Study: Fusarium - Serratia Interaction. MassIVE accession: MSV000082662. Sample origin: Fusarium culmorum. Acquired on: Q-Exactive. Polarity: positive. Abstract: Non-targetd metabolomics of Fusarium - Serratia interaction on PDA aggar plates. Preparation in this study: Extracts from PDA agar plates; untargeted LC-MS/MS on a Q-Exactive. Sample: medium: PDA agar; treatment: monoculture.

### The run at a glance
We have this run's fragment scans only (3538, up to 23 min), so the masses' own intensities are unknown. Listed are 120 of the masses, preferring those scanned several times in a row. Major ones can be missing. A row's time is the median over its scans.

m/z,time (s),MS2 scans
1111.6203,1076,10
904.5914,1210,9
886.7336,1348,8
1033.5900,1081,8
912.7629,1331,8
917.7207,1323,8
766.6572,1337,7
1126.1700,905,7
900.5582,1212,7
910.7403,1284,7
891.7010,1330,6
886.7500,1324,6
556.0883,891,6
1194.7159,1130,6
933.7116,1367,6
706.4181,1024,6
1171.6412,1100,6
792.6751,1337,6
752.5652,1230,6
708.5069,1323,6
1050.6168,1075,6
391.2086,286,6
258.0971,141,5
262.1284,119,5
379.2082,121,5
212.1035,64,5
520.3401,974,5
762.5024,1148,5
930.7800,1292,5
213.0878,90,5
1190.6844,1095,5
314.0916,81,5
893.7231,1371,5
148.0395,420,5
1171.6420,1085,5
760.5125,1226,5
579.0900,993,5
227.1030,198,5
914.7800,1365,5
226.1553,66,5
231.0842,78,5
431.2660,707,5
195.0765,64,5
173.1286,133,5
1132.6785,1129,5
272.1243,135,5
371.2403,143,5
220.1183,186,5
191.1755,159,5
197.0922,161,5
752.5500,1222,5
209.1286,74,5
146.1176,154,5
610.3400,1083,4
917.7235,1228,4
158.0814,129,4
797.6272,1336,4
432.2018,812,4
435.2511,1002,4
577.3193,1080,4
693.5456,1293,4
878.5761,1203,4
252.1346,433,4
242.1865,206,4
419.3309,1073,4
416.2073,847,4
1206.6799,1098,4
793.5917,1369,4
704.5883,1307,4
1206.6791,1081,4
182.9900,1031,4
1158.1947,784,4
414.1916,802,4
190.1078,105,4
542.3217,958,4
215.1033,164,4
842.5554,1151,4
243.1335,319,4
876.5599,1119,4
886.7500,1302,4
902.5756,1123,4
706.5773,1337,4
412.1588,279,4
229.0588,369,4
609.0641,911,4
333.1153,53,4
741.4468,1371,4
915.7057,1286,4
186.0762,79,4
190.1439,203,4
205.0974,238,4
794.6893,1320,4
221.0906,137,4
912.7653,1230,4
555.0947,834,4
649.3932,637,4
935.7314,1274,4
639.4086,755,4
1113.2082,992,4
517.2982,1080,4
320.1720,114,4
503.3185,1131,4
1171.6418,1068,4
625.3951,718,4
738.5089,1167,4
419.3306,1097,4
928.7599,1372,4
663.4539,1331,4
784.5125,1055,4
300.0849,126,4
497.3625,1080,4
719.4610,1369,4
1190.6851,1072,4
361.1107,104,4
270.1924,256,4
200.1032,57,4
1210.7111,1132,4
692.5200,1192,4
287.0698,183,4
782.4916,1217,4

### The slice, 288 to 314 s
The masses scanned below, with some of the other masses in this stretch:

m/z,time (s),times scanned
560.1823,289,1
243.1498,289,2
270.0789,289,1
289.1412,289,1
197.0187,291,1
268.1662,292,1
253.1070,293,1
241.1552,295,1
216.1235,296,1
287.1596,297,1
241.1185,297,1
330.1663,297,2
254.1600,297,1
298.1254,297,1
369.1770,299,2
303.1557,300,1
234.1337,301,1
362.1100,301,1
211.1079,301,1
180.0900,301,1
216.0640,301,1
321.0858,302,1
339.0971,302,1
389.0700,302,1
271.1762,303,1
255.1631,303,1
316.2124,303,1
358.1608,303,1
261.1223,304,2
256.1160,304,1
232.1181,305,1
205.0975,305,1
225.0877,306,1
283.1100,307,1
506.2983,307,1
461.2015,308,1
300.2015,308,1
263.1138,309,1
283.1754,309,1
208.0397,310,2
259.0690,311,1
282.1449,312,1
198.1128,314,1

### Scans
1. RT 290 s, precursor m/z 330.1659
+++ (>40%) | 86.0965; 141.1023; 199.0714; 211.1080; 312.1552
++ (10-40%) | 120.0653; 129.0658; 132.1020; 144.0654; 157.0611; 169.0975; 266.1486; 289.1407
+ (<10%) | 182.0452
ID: C14H24N3O6+; most likely C14H23N3O6 as [M+H]+. No structure assigned.
Candidates for C14H23N3O6 [M+H]+, with the chance of each:
  0.11 CC(C)CC1NC(=O)C(CC(=O)NC(C(=O)O)C(C)O)NC1=O (in silico)
  0.89 none of these
Peak assignments:
  86.0965: C5H12N+
  120.0653: C4H10NO3+
  129.0658: C5H9N2O2+
  132.1020: C6H14NO2+
  141.1023: C7H13N2O+
  144.0654: C6H10NO3+
  157.0611: C6H9N2O3+
  169.0975: C8H13N2O2+
  182.0452: C8H8NO4+
  199.0714: C8H11N2O4+
  211.1080: C10H15N2O3+
  289.1407: C12H21N2O6+
  312.1552: C14H22N3O5+

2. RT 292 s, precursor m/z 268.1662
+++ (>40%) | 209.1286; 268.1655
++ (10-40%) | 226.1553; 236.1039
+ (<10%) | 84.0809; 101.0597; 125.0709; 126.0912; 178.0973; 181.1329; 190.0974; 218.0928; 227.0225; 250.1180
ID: C13H22N3O3+; most likely C13H21N3O3 as [M+H]+. No structure assigned. Class: Carboxylic acids and derivatives.
Candidates for C13H21N3O3 [M+H]+, with the chance of each:
  0.21 CC(=O)NCCCCC1NC(=O)C2CCCN2C1=O (in silico)
  0.79 none of these
Peak assignments:
  101.0597: C5H9O2+
  125.0709: C6H9N2O+
  209.1286: C11H17N2O2+
  226.1553: C11H20N3O2+
  268.1655: C13H22N3O3+ precursor

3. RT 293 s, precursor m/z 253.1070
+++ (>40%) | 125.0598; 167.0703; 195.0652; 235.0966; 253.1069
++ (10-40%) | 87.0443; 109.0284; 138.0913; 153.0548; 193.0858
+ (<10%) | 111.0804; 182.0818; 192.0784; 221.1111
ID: C13H17O5+; most likely C13H16O5 as [M+H]+. No structure assigned.
Candidates for C13H16O5 [M+H]+, with the chance of each:
  0.13 Eugenone, COc1cc(OC)c(C(=O)CC(C)=O)c(OC)c1
  0.07 1-(2,2-dimethyl-6-oxo-1,3-dioxin-4-yl)hept-5-ene-2,4-dione, CC=CC(=O)CC(=O)CC1=CC(=O)OC(C)(C)O1
  0.80 none of these
Peak assignments:
  87.0443: C4H7O2+
  109.0284: C6H5O2+
  125.0598: C7H9O2+
  153.0548: C8H9O3+
  167.0703: C9H11O3+
  193.0858: C11H13O3+
  195.0652: C10H11O4+
  235.0966: C13H15O4+
  253.1069: C13H17O5+ precursor

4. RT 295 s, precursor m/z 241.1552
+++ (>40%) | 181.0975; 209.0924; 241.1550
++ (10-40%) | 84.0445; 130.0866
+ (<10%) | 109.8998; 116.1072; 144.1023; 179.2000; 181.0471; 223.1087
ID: Composition C12H21N2O3+; not identified further. A better scan would help confirm this.

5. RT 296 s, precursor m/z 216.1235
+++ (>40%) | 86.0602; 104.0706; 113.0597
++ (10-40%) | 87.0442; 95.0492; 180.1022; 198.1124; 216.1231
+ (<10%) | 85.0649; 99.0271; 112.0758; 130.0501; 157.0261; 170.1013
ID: Composition C10H18NO4+; not identified further.
Candidates, with the chance of each:
  0.08 Fuscoatramide, CC(=CC(=O)NCCCC(=O)O)CCO as [M+H]+
  0.06 Hopantenic acid, CC(C)(CO)C(O)C(=O)NCCCC(=O)O as [M+H-H2O]+
  0.86 none of these
Peak assignments:
  86.0602: C4H8NO+
  87.0442: C4H7O2+
  95.0492: C6H7O+
  104.0706: C4H10NO2+
  112.0758: C6H10NO+
  113.0597: C6H9O2+
  130.0501: C5H8NO3+
  180.1022: C10H14NO2+
  198.1124: C10H16NO3+
  216.1231: C10H18NO4+ precursor

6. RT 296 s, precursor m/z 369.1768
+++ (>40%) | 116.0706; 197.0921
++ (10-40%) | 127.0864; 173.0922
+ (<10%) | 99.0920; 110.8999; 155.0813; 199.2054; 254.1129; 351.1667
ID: Ion formula probably C16H25N4O6+.
Peak assignments:
  116.0706: C5H10NO2+
  127.0864: C6H11N2O+
  173.0922: C7H13N2O3+
  197.0921: C9H13N2O3+
  254.1129: C11H16N3O4+
  351.1667: C16H23N4O5+

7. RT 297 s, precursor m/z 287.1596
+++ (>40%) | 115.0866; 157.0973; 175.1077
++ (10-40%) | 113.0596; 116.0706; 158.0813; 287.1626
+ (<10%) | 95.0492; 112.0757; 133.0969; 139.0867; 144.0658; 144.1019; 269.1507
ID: C13H23N2O5+; most likely C13H22N2O5 as [M+H]+. No structure assigned. Class: Carboxylic acids and derivatives.
Candidates for C13H22N2O5 [M+H]+, with the chance of each:
  0.16 CC(=O)NC(CCCNC(=O)C=C(C)CCO)C(=O)O (in silico)
  0.03 CC(=O)CCCC(=O)NCCCC(NC(C)=O)C(=O)O (in silico)
  0.81 none of these
Peak assignments:
  95.0492: C6H7O+
  112.0757: C6H10NO+
  113.0596: C6H9O2+
  115.0866: C5H11N2O+
  116.0706: C5H10NO2+
  139.0867: C7H11N2O+
  157.0973: C7H13N2O2+
  158.0813: C7H12NO3+
  175.1077: C7H15N2O3+
  269.1507: C13H21N2O4+
  287.1626: C13H23N2O5+ precursor

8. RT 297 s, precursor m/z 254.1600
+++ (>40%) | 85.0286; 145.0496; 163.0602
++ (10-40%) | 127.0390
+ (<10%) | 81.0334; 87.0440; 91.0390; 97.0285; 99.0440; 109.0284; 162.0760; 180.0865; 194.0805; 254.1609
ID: C10H24NO6+; most likely C10H20O6 as [M+NH4]+. No structure assigned. Much of the strong signal is not assigned to this ion.

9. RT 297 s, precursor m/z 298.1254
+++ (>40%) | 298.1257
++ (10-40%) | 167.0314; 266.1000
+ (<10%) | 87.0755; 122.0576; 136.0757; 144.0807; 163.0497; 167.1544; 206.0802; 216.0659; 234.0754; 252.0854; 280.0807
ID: Ion formula probably C12H21NNaO6+. This ion alone may not settle the call.
Peak assignments:
  122.0576: C5H9NNaO+
  136.0757: C8H10NO+
  144.0807: C10H10N+
  167.0314: C6H8NaO4+
  206.0802: C11H12NO3+
  252.0854: C10H15NNaO5+
  266.1000: C11H17NNaO5+
  298.1257: C12H21NNaO6+ precursor

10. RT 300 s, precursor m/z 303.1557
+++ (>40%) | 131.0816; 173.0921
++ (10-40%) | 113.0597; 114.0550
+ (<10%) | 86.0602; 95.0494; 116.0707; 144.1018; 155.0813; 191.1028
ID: [M+H]+ of C13H22N2O6, probably CC(=O)NC(CCCN(O)C(=O)C=C(C)CCO)C(=O)O.
Candidates for C13H22N2O6 [M+H]+, with the chance of each:
  0.71 CC(=O)NC(CCCN(O)C(=O)C=C(C)CCO)C(=O)O
  0.29 none of these
Peak assignments:
  86.0602: C4H8NO+
  113.0597: C6H9O2+ from *C(=O)C=C(C)CCO
  114.0550: C5H8NO2+
  131.0816: C5H11N2O2+
  144.1018: C7H14NO2+
  173.0921: C7H13N2O3+
  191.1028: C7H15N2O4+ from *N(O)CCCC(NC(C)=O)C(=O)O

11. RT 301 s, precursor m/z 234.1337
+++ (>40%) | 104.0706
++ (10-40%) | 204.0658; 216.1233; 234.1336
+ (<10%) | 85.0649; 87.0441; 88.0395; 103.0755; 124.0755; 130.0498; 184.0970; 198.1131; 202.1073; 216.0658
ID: Tentatively Methyl pantothenate, COC(=O)CCNC(=O)C(O)C(C)(C)CO (C10H19NO5, [M+H]+).
Candidates for C10H19NO5 [M+H]+, with the chance of each:
  0.63 Methyl pantothenate, COC(=O)CCNC(=O)C(O)C(C)(C)CO
  0.37 none of these
Peak assignments:
  88.0395: C3H6NO2+
  104.0706: C4H10NO2+
  124.0755: C7H10NO+
  130.0498: C5H8NO3+
  184.0970: C9H14NO3+
  198.1131: C10H16NO3+
  202.1073: C9H16NO4+
  216.1233: C10H18NO4+
  234.1336: C10H20NO5+ precursor

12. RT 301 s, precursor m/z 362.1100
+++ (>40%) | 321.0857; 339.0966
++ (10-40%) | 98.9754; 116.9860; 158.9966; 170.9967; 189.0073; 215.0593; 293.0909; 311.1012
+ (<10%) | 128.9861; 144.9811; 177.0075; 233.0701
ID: Reads as metal adduct ion.

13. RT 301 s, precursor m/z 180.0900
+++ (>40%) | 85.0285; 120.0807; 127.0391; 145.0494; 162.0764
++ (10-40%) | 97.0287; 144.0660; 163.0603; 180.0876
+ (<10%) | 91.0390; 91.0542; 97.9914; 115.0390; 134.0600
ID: Small ions: 120.0807 C8H10N+. Often a marker: 120.0807 (phenylalanine immonium); isomers are possible.

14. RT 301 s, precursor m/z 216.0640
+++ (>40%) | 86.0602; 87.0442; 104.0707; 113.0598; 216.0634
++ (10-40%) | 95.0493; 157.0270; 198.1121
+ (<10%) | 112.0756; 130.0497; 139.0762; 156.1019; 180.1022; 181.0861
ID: Small ions: 139.0762 C8H11O2+, 113.0598 C6H9O2+, 104.0707 C4H10NO2+, 95.0493 C6H7O+, 87.0442 C4H7O2+, 86.0602 C4H8NO+.

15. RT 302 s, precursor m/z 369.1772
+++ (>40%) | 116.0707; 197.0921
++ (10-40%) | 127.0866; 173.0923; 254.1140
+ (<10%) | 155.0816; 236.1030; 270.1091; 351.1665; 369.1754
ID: Ion formula probably C16H25N4O6+.
Peak assignments:
  116.0707: C5H10NO2+
  127.0866: C6H11N2O+
  155.0816: C7H11N2O2+
  173.0923: C7H13N2O3+
  197.0921: C9H13N2O3+
  254.1140: C11H16N3O4+
  270.1091: C11H16N3O5+
  351.1665: C16H23N4O5+
  369.1754: C16H25N4O6+ precursor

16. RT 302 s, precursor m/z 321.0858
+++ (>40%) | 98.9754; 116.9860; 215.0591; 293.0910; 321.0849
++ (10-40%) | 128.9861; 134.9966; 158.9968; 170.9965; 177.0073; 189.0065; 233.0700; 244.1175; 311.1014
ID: Reads as calcium adduct ion (CaC11H21O8+).

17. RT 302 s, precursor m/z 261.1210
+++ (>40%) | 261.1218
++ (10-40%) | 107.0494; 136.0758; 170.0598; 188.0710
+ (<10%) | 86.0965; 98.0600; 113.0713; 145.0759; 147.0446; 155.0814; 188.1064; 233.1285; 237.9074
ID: Ion formula probably C12H18N2NaO3+. This ion alone may not settle the call.
Peak assignments:
  86.0965: C5H12N+
  98.0600: C5H8NO+
  107.0494: C7H7O+
  113.0713: C5H9N2O+
  136.0758: C8H10NO+
  145.0759: C9H9N2+
  147.0446: C9H7O2+
  155.0814: C7H11N2O2+
  170.0598: C11H8NO+
  188.0710: C11H10NO2+
  188.1064: C12H14NO+
  261.1218: C12H18N2NaO3+ precursor

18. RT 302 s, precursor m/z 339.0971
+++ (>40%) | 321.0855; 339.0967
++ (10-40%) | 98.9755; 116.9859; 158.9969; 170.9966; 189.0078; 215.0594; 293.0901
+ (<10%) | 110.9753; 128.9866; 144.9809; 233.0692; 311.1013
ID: Reads as metal adduct ion.

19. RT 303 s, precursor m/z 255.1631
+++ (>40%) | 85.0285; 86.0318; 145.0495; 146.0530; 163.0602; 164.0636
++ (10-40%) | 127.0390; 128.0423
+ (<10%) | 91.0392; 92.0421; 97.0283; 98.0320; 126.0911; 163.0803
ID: Ion formula probably C10H24NO6+. The selected precursor is its M+1 isotope peak.

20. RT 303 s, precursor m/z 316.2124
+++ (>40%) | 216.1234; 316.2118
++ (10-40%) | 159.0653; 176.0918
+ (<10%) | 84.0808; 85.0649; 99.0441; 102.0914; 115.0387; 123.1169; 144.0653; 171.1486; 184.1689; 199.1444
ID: Tentatively COC(=O)CCC(=O)OCCN1C(C)(C)CC(O)CC1(C)C (C16H29NO5, [M+H]+).
Candidates for C16H29NO5 [M+H]+, with the chance of each:
  0.66 COC(=O)CCC(=O)OCCN1C(C)(C)CC(O)CC1(C)C
  0.06 C=C(CC(=O)OC)OOCCN1C(C)(C)CC(O)CC1(C)C
  0.03 COC(=O)CCC(=O)OCCN1C(C)(C)CCC(O)C1(C)C
  0.25 none of these
Peak assignments:
  84.0808: C5H10N+
  85.0649: C5H9O+
  99.0441: C5H7O2+
  102.0914: C5H12NO+
  115.0387: C5H7O3+
  123.1169: C9H15+
  159.0653: C7H11O4+
  176.0918: C7H14NO4+
  216.1234: C10H18NO4+
  316.2118: C16H30NO5+ precursor

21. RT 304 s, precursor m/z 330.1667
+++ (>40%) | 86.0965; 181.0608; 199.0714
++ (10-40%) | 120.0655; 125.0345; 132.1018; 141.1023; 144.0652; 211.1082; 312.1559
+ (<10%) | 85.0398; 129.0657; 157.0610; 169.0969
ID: C14H24N3O6+; most likely C14H23N3O6 as [M+H]+. No structure assigned. Class: Carboxylic acids and derivatives.
Candidates for C14H23N3O6 [M+H]+, with the chance of each:
  0.11 CC(C)CC1NC(=O)C(CC(=O)NC(C(=O)O)C(C)O)NC1=O (in silico)
  0.89 none of these
Peak assignments:
  85.0398: C3H5N2O+
  86.0965: C5H12N+
  120.0655: C4H10NO3+
  125.0345: C5H5N2O2+
  129.0657: C5H9N2O2+
  132.1018: C6H14NO2+
  141.1023: C7H13N2O+
  144.0652: C6H10NO3+
  157.0610: C6H9N2O3+
  169.0969: C8H13N2O2+
  181.0608: C8H9N2O3+
  199.0714: C8H11N2O4+
  211.1082: C10H15N2O3+
  312.1559: C14H22N3O5+

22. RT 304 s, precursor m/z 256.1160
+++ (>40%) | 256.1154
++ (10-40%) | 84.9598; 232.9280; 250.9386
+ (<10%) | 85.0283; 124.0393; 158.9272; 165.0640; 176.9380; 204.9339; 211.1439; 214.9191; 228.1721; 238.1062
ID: Appears at about the same time as scan 11, and the two masses fit one molecule, C10H19NO5, as [M+H]+ there and [M+Na]+ here. That would make the ion C10H19NNaO5+.

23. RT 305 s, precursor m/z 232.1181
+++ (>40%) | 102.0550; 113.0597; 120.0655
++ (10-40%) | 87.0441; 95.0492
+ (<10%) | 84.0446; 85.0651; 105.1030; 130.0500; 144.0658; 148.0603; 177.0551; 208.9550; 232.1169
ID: C10H18NO5+; most likely C10H17NO5 as [M+H]+. No structure assigned.
Candidates for C10H17NO5 [M+H]+, with the chance of each:
  0.21 CC(=CC(=O)N(O)CCCC(=O)O)CCO (in silico)
  0.79 none of these
Peak assignments:
  85.0651: C5H9O+
  87.0441: C4H7O2+
  95.0492: C6H7O+
  102.0550: C4H8NO2+
  113.0597: C6H9O2+
  120.0655: C4H10NO3+
  130.0500: C5H8NO3+
  144.0658: C6H10NO3+
  232.1169: C10H18NO5+ precursor

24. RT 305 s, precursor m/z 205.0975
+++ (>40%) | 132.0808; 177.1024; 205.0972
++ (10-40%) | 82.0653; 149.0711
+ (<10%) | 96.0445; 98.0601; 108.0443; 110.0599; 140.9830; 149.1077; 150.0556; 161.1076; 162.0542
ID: Composition C11H13N2O2+; not identified further.
Peak assignments:
  82.0653: C5H8N+
  98.0601: C5H8NO+
  108.0443: C6H6NO+
  132.0808: C9H10N+
  149.0711: C8H9N2O+
  177.1024: C10H13N2O+
  205.0972: C11H13N2O2+ precursor

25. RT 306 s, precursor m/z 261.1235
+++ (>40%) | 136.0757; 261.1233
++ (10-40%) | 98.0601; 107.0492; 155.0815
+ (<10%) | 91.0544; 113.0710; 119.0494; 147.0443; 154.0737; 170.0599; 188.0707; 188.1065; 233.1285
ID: cyclo(tyrosyl-prolyl), C14H16N2O3, [M+H]+, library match (level 2). SMILES O=C1C(Cc2ccc(O)cc2)N=C(O)C2CCCN12.
Peak assignments:
  98.0601: C5H8NO+
  107.0492: C7H7O+ hydroxybenzyl
  113.0710: C5H9N2O+
  119.0494: C8H7O+
  136.0757: C8H10NO+ tyrosine immonium
  147.0443: C9H7O2+
  155.0815: C7H11N2O2+ from *C1N=C(O)C2CCCN2C1=O
  188.1065: C12H14NO+
  233.1285: C13H17N2O2+
  261.1233: C14H17N2O3+ precursor

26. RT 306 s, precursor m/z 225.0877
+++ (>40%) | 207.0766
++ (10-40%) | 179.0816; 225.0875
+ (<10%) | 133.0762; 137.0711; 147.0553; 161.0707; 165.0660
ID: C10H13N2O4+; most likely C10H12N2O4 as [M+H]+. No structure assigned.
Candidates for C10H12N2O4 [M+H]+, with the chance of each:
  0.28 3-[5-(2-carboxyethyl)pyrazin-2-yl]propanoic acid, O=C(O)CCc1cnc(CCC(=O)O)cn1
  0.72 none of these
Peak assignments:
  133.0762: C8H9N2+
  179.0816: C9H11N2O2+
  207.0766: C10H11N2O3+
  225.0875: C10H13N2O4+ precursor

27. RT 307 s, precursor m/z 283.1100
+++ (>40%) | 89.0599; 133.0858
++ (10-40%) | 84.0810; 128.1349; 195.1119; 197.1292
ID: Small ions: 89.0599 C4H9O2+, 84.0810 C5H10N+. Often a marker: 89.0599 (polyethylene glycol unit), 84.0810 (lysine or pipecolate immonium); isomers are possible. Formula candidates: C13H19N2O3S+, score 0.19.

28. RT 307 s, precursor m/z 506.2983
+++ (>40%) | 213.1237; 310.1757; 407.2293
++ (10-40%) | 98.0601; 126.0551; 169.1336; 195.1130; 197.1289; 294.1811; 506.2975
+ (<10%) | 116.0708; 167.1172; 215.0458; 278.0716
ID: C25H40N5O6+; most likely C25H39N5O6 as [M+H]+. No structure assigned. Class: Polypeptides.
Candidates for C25H39N5O6 [M+H]+, with the chance of each:
  0.20 CC(C)C(N)C(=O)N1CCCC1C(=O)N1CCCC1C(=O)N1CCCC1C(=O)N1CCCC1C(=O)O (in silico)
  0.80 none of these
Peak assignments:
  98.0601: C5H8NO+
  116.0708: C5H10NO2+
  126.0551: C6H8NO2+
  167.1172: C9H15N2O+
  169.1336: C9H17N2O+
  195.1130: C10H15N2O2+
  197.1289: C10H17N2O2+
  213.1237: C10H17N2O3+
  294.1811: C15H24N3O3+
  310.1757: C15H24N3O4+
  407.2293: C20H31N4O5+
  506.2975: C25H40N5O6+ precursor

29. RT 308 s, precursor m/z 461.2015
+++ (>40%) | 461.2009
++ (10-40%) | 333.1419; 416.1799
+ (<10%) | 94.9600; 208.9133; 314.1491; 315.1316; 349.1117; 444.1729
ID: Composition C20H30N4NaO7+; not identified further.
Peak assignments:
  349.1117: C13H18N4NaO6+
  416.1799: C19H27N3NaO6+
  444.1729: C20H27N3NaO7+
  461.2009: C20H30N4NaO7+ precursor

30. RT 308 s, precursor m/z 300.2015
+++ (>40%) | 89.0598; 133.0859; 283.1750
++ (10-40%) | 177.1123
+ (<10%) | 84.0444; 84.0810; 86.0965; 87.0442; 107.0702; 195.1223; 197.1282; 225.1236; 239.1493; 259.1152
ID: C12H26O7, seen as [M+NH4]+; assigned to Hexaethylene glycol, OCCOCCOCCOCCOCCOCCO.
Candidates for C12H26O7 [M+NH4]+, with the chance of each:
  0.94 Hexaethylene glycol, OCCOCCOCCOCCOCCOCCO
  0.06 none of these
Peak assignments:
  89.0598: C4H9O2+ from *CCOCCO
  133.0859: C6H13O3+ from *CCOCCOCCO
  283.1750: C12H27O7+

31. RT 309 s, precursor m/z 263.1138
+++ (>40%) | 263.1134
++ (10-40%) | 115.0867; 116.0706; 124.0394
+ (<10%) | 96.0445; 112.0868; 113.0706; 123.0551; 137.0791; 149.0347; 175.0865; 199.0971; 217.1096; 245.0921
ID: Ion formula probably C12H15N4O3+.
Peak assignments:
  96.0445: C5H6NO+
  112.0868: C5H10N3+
  113.0706: C5H9N2O+
  115.0867: C5H11N2O+
  116.0706: C5H10NO2+
  123.0551: C6H7N2O+
  124.0394: C6H6NO2+
  149.0347: C7H5N2O2+
  175.0865: C10H11N2O+
  199.0971: C11H11N4+
  217.1096: C11H13N4O+
  263.1134: C12H15N4O3+ precursor

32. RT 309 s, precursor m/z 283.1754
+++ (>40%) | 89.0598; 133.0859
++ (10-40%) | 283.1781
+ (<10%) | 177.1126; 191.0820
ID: Appears at about the same time as scan 30, and together they fit one molecule, C12H26O7, as [M+NH4]+ there and [M+H]+ here. [M+H]+ of C12H26O7, probably Hexaethylene glycol, OCCOCCOCCOCCOCCOCCO. Class: Organooxygen compounds.
Candidates for C12H26O7 [M+H]+, with the chance of each:
  0.83 Hexaethylene glycol, OCCOCCOCCOCCOCCOCCO
  0.17 none of these
Peak assignments:
  89.0598: C4H9O2+ from *CCOCCO
  133.0859: C6H13O3+ from *CCOCCOCCO
  177.1126: C8H17O4+ from *CCOCCOCCOCCO
  283.1781: C12H27O7+ precursor

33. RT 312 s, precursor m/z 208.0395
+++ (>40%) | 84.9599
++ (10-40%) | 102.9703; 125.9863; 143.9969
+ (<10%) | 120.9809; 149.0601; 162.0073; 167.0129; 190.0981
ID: Reads as calcium adduct ion (CaC7H10N3O2+).

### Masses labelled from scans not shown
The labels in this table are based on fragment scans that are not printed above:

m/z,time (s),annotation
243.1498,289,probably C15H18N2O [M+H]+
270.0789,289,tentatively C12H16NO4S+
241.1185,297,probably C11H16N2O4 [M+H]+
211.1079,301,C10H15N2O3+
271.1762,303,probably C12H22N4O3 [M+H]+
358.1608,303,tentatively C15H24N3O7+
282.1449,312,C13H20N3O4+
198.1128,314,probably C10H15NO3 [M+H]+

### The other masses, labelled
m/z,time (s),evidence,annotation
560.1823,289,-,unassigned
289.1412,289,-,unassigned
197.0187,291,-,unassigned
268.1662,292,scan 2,probably C13H21N3O3 [M+H]+
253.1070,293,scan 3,probably C13H16O5 [M+H]+
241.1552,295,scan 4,probably C12H21N2O3+
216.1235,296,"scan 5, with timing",probably [M+H-H2O]+ of the molecule that gives 234.1337 (tentatively Methyl pantothenate)
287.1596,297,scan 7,probably C13H22N2O5 [M+H]+
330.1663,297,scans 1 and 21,probably C14H23N3O6 [M+H]+
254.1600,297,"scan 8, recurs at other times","probably C10H20O6 [M+NH4]+ (the spectrum may be mixed) (perhaps background, or a peak's tail)"
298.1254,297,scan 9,tentatively C12H21NNaO6+
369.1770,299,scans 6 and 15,tentatively C16H25N4O6+
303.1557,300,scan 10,"likely CC(=O)NC(CCCN(O)C(=O)C=C(C)CCO)C(=O)O, C13H22N2O6 [M+H]+"
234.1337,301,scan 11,"tentatively Methyl pantothenate, C10H19NO5 [M+H]+"
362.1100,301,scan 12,probably a metal adduct ion
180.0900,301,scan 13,unassigned
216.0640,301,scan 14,unassigned
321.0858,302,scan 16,probably a calcium adduct ion
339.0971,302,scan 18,probably a metal adduct ion
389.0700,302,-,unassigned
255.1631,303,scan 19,perhaps an isotope peak of C10H24NO6+
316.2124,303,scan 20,"tentatively COC(=O)CCC(=O)OCCN1C(C)(C)CC(O)CC1(C)C, C16H29NO5 [M+H]+, usually a lab contaminant"
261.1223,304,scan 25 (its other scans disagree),"putatively cyclo(tyrosyl-prolyl), C14H16N2O3 [M+H]+"
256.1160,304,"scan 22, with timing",probably [M+Na]+ of the molecule that gives 234.1337 (tentatively Methyl pantothenate)
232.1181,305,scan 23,probably C10H17NO5 [M+H]+
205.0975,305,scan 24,C11H13N2O2+
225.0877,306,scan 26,probably C10H12N2O4 [M+H]+
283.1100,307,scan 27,unassigned
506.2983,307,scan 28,probably C25H39N5O6 [M+H]+
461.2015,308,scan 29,C20H30N4NaO7+
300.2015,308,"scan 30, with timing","probably [M+NH4]+ of the molecule that gives 283.1754 (likely Hexaethylene glycol), usually a lab contaminant"
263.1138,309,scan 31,tentatively C12H15N4O3+
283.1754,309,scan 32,"likely Hexaethylene glycol, C12H26O7 [M+H]+, usually a lab contaminant"
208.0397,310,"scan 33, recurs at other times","probably a calcium adduct ion (perhaps background, or a peak's tail)"
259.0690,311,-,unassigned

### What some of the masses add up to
- At 301 s, 3 masses probably come from one molecule, tentatively Methyl pantothenate (C10H19NO5): 234.1337 [M+H]+, 256.1160 [M+Na]+ and 216.1235 [M+H-H2O]+.
- At 309 s, 2 masses probably come from one molecule, likely Hexaethylene glycol (C12H26O7), usually a lab contaminant: 283.1754 [M+H]+ and 300.2015 [M+NH4]+.